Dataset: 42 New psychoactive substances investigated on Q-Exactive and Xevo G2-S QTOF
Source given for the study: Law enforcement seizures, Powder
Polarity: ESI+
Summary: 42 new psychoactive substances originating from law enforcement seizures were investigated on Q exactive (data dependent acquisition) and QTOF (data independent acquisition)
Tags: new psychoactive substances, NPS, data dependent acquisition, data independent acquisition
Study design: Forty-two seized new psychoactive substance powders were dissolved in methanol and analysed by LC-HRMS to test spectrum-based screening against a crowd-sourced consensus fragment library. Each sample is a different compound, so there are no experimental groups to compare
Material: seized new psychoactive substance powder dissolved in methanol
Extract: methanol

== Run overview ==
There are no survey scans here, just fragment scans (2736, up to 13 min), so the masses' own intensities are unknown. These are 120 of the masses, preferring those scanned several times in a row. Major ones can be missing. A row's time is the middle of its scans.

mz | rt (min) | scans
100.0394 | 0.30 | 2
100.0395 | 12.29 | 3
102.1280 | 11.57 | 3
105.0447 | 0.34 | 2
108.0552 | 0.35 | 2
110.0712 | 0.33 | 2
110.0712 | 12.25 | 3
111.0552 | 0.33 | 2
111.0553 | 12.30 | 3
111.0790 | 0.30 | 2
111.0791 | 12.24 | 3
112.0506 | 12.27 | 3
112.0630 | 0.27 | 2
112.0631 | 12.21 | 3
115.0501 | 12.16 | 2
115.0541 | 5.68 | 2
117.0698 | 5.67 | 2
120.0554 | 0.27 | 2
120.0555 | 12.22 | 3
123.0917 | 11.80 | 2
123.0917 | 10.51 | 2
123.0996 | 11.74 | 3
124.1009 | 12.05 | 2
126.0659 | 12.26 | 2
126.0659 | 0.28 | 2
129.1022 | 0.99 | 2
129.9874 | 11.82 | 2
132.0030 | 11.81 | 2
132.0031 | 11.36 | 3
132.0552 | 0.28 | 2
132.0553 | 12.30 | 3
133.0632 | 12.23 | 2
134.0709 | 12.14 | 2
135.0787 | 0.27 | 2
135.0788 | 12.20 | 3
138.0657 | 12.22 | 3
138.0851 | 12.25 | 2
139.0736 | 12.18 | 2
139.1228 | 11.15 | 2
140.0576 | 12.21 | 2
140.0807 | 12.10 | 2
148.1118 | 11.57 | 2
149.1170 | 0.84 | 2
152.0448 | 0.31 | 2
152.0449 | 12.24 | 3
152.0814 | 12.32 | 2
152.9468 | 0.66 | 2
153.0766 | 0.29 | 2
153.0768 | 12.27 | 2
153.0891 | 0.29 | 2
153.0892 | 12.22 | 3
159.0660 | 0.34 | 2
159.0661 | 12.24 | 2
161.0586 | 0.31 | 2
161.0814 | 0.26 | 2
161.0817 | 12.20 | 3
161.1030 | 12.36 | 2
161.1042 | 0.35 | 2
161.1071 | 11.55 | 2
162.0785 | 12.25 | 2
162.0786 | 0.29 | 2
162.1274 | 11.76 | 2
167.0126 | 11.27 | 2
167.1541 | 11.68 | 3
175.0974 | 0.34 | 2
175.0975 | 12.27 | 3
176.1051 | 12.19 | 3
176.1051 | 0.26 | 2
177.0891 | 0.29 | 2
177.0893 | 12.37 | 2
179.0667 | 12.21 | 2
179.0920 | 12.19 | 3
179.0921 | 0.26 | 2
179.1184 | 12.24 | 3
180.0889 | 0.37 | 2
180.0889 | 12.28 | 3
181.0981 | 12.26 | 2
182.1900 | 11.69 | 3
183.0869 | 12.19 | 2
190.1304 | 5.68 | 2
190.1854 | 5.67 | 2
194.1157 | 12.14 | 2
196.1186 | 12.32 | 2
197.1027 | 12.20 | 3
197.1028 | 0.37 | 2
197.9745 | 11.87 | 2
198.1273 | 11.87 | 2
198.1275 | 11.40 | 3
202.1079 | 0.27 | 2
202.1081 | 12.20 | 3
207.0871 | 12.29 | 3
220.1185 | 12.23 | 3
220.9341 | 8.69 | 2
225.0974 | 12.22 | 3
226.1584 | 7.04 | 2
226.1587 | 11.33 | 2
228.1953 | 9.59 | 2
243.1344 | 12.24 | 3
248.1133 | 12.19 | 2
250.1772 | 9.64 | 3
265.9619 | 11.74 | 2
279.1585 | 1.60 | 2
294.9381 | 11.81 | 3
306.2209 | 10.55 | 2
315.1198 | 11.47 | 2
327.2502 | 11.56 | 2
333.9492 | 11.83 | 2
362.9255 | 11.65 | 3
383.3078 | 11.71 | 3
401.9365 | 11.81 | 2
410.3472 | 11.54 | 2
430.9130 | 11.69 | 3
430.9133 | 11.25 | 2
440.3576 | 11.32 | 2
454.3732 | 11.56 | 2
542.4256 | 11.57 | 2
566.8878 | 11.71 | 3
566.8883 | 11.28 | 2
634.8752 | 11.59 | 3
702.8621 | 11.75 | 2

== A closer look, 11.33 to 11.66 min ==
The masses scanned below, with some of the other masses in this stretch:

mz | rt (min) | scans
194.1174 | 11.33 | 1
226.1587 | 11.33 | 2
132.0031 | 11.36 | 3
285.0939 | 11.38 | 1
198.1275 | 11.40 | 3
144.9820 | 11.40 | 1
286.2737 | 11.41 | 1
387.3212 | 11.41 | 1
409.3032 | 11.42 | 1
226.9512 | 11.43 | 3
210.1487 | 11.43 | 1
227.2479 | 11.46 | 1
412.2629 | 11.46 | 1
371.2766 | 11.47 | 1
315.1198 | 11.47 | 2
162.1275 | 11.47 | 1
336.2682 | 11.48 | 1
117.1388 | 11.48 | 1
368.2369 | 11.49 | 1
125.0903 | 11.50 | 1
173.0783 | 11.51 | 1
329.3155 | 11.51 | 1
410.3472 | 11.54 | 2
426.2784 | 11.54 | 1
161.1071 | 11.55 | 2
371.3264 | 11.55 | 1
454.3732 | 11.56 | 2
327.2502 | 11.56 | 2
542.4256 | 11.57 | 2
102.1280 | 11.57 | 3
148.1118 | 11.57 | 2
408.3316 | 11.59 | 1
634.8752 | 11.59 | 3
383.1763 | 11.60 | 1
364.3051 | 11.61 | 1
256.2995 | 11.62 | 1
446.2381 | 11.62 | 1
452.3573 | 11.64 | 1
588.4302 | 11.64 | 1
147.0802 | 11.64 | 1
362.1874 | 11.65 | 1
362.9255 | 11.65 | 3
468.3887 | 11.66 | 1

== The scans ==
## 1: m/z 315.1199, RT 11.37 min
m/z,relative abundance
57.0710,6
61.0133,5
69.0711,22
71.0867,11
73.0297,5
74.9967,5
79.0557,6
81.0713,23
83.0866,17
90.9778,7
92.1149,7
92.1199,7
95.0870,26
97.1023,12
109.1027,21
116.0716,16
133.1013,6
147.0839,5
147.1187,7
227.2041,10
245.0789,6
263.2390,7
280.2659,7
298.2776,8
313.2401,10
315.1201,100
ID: By mass alone: 116.0716 C5H10NO2+, 109.1027 C8H13+, 97.1023 C7H13+, 95.0870 C7H11+, 83.0866 C6H11+, 81.0713 C6H9+, 79.0557 C6H7+, 73.0297 C3H5O2+, 71.0867 C5H11+, 69.0711 C5H9+, 57.0710 C4H9+.

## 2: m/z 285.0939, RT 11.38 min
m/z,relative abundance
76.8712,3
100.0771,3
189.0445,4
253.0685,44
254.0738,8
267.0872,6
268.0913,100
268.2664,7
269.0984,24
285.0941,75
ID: Neutral losses: CH4O to 253.0685.

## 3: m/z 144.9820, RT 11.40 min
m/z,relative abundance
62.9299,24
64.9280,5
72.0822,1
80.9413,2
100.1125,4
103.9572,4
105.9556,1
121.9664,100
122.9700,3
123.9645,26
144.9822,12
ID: Likely inorganic or metal-containing ion. Confidence 0.80.

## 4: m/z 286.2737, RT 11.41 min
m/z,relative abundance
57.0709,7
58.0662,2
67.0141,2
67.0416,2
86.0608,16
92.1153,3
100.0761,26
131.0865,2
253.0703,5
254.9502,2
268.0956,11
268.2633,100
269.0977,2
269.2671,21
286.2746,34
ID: Likely formula C17H35NO2 ([M+H]+, ion C17H36NO2+). Confidence 0.87.
Fragment ions: m/z 57.0709 C4H9+; m/z 86.0608 C4H8NO+; m/z 100.0761 C5H10NO+; m/z 268.2633 C17H34NO+ (H2O lost); m/z 286.2746 C17H36NO2+ (precursor)

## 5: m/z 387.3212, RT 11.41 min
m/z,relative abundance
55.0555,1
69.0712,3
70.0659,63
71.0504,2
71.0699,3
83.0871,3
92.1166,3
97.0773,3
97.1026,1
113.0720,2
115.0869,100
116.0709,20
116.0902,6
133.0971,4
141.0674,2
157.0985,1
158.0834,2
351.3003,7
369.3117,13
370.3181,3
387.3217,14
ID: C21H42N2O4, [M+H]+: 3-hydroxyhexadecanoyl ornithine or an isomer (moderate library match). CCCCCCCCCCCCCC(O)CC(=O)NC(CCCN)C(=O)O Chain isomers are possible.
Fragment ions: m/z 69.0712 C5H9+; m/z 70.0659 C4H8N+; m/z 83.0871 C6H11+; m/z 97.1026 C7H13+; m/z 113.0720 C5H9N2O+; m/z 115.0869 C5H11N2O+; m/z 116.0709 C5H10NO2+; m/z 133.0971 C5H13N2O2+; m/z 351.3003 C21H39N2O2+ (2 H2O lost); m/z 369.3117 C21H41N2O3+ (H2O lost); m/z 387.3217 C21H43N2O4+ (precursor)

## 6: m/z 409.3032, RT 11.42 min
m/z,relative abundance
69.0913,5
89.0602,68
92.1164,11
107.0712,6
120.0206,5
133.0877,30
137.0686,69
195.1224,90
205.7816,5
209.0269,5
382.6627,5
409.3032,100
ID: Elutes with scan 5, and together they fit one molecule, C21H42N2O4, as [M+H]+ there and [M+Na]+ here. Tentatively 3-hydroxyhexadecanoyl ornithine, CCCCCCCCCCCCCC(O)CC(=O)NC(CCCN)C(=O)O or a related isomer (C21H42N2O4, [M+Na]+). Confidence 0.53. Class: Carboxylic acids and derivatives. Another ion of the same compound would help confirm this.
Fragment ions: m/z 107.0712 C4H11O3+; m/z 137.0686 C5H10N2NaO+; m/z 409.3032 C21H42N2NaO4+ (precursor)

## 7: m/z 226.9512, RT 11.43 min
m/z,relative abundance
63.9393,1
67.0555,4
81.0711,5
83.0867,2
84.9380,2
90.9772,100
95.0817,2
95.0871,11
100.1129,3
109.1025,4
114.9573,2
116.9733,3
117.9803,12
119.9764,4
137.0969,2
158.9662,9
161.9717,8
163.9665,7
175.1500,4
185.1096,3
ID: Likely salt cluster ion. This scan alone may not settle the call. Confidence 0.91.

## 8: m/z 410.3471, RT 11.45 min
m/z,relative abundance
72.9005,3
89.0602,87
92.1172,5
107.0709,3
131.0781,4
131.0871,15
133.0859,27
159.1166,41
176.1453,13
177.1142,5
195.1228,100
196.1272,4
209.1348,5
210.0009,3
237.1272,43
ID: Likely formula C21H44O6 ([M+NH4]+, ion C21H48NO6+). Confidence 0.79.
Fragment ions: m/z 131.0871 C10H11+; m/z 159.1166 C12H15+; m/z 176.1453 C12H18N+; m/z 195.1228 C8H19O5+

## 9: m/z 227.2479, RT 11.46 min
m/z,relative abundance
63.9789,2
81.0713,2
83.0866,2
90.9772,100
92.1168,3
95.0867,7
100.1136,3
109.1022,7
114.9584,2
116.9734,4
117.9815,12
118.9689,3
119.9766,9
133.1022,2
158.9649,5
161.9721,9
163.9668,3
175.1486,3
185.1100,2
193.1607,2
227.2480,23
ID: Not annotated.

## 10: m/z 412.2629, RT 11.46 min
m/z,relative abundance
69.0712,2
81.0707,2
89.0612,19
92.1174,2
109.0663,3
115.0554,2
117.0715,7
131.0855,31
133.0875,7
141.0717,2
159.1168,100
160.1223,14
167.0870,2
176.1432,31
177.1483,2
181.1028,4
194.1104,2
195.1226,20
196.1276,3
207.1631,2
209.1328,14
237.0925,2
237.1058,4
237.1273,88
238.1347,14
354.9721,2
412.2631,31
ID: Candidate ion formulas, none certain: C21H38N3O3S+ 0.15. By mass alone: 89.0612 C4H9O2+.

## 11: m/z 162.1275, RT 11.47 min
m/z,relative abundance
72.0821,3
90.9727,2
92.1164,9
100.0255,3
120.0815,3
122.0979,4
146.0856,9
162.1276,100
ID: Ion formula probably C11H16N+. This scan alone may not settle the call.

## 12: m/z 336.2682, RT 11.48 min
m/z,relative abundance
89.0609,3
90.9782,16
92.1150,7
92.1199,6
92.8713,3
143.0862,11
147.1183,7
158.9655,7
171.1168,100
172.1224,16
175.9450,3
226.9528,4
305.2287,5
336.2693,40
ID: Ion formula probably C24H34N+. Confidence 0.63.
Fragment ions: m/z 143.0862 C11H11+; m/z 147.1183 C11H15+; m/z 171.1168 C13H15+; m/z 305.2287 C23H29+ (CH5N lost); m/z 336.2693 C24H34N+ (precursor)

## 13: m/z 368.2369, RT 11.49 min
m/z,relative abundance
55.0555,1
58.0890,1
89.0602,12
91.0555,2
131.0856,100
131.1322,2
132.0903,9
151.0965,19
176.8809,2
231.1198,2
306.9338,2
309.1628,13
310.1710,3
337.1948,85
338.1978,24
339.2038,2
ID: Candidate ion formulas, none certain: C19H34N3O2S+ 0.16. Neutral losses: CH5N to 337.1948, C3H9N to 309.1628. By mass alone: 89.0602 C4H9O2+.

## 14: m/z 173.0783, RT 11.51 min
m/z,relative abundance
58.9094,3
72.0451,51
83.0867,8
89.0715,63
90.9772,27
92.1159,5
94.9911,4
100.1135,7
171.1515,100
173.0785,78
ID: Ion formula probably C6H14NaO4+. Another ion of the same compound would help confirm this. Some main peaks are unassigned, so the spectrum may be mixed.

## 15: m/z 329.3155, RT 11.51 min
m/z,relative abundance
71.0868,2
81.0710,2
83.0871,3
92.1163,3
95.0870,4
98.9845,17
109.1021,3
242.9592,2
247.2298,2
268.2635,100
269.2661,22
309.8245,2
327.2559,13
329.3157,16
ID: Likely N,N-dimethyl-3-(tetradecanoylamino)propan-1-amine oxide, CCCCCCCCCCCCCC(=O)NCCC[N+](C)(C)[O-] or a close isomer (C19H40N2O2, [M+H]+). Confidence 0.71. Class: Fatty Acyls.
Fragment ions: m/z 268.2635 C17H34NO+ (C2H7NO lost); m/z 329.3157 C19H41N2O2+ (precursor)

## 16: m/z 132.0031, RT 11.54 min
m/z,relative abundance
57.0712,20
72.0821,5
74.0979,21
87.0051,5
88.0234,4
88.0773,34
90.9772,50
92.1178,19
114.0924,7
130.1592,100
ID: No annotation.

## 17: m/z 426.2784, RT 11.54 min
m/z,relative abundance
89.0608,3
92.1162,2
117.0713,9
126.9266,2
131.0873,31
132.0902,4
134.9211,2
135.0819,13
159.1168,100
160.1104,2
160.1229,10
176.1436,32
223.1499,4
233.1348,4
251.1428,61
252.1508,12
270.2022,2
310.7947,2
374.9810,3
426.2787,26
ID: Candidate ion formulas, none certain: C22H40N3O3S+ 0.14. By mass alone: 117.0713 C9H9+.

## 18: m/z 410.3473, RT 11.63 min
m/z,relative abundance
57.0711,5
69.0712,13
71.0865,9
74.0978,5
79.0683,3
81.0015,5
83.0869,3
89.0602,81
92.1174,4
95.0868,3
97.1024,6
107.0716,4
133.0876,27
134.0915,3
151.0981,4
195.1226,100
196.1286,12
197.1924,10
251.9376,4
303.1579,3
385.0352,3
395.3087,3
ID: Likely formula C21H44O6 ([M+NH4]+, ion C21H48NO6+). Confidence 0.81.
Fragment ions: m/z 57.0711 C4H9+; m/z 69.0712 C5H9+; m/z 71.0865 C5H11+; m/z 97.1024 C7H13+; m/z 107.0716 C4H11O3+; m/z 195.1226 C8H19O5+; m/z 197.1924 C13H25O+

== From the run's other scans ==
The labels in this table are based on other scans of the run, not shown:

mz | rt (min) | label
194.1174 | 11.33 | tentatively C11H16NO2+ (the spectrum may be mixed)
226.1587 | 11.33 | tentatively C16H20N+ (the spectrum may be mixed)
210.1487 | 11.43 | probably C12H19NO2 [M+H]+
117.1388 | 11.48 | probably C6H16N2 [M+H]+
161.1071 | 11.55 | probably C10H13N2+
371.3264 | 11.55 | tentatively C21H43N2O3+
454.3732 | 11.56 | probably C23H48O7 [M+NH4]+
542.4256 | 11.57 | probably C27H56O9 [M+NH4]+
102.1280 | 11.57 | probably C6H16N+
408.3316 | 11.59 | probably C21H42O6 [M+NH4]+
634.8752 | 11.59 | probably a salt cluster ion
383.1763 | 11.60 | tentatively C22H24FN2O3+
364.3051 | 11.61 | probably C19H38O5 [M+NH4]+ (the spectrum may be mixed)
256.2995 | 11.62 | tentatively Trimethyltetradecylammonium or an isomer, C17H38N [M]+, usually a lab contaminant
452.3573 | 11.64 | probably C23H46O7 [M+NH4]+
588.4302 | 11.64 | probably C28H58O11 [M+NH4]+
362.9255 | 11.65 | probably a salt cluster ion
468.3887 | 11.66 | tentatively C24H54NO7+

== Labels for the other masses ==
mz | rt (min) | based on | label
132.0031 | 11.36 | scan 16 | unassigned
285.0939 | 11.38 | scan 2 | unassigned
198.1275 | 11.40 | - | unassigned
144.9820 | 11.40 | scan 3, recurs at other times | probably an inorganic or metal-containing ion (perhaps background, or a peak's tail)
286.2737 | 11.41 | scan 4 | probably C17H35NO2 [M+H]+
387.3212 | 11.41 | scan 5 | tentatively 3-hydroxyhexadecanoyl ornithine or an isomer, C21H42N2O4 [M+H]+
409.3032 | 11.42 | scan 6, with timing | probably [M+Na]+ of the molecule that gives 387.3212 (tentatively 3-hydroxyhexadecanoyl ornithine or an isomer)
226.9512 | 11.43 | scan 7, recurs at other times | probably a salt cluster ion (perhaps background, or a peak's tail)
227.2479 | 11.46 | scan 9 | unassigned
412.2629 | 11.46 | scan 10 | unassigned
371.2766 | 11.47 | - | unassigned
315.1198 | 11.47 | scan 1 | unassigned
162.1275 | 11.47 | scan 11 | tentatively C11H16N+
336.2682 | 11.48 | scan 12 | tentatively C24H34N+
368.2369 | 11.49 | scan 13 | unassigned
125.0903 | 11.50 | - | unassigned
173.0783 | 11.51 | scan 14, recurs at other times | tentatively C6H14NaO4+ (the spectrum may be mixed) (perhaps background, or a peak's tail)
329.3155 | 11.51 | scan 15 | likely N,N-dimethyl-3-(tetradecanoylamino)propan-1-amine oxide or an isomer, C19H40N2O2 [M+H]+, usually a lab contaminant
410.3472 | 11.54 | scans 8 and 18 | probably C21H44O6 [M+NH4]+
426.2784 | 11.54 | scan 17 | unassigned
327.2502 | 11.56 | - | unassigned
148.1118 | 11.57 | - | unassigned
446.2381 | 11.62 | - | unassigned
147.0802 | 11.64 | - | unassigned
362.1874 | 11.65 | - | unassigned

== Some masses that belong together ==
- At 11.41 min, 2 masses probably come from one molecule, tentatively 3-hydroxyhexadecanoyl ornithine or an isomer (C21H42N2O4): 387.3212 [M+H]+ and 409.3032 [M+Na]+.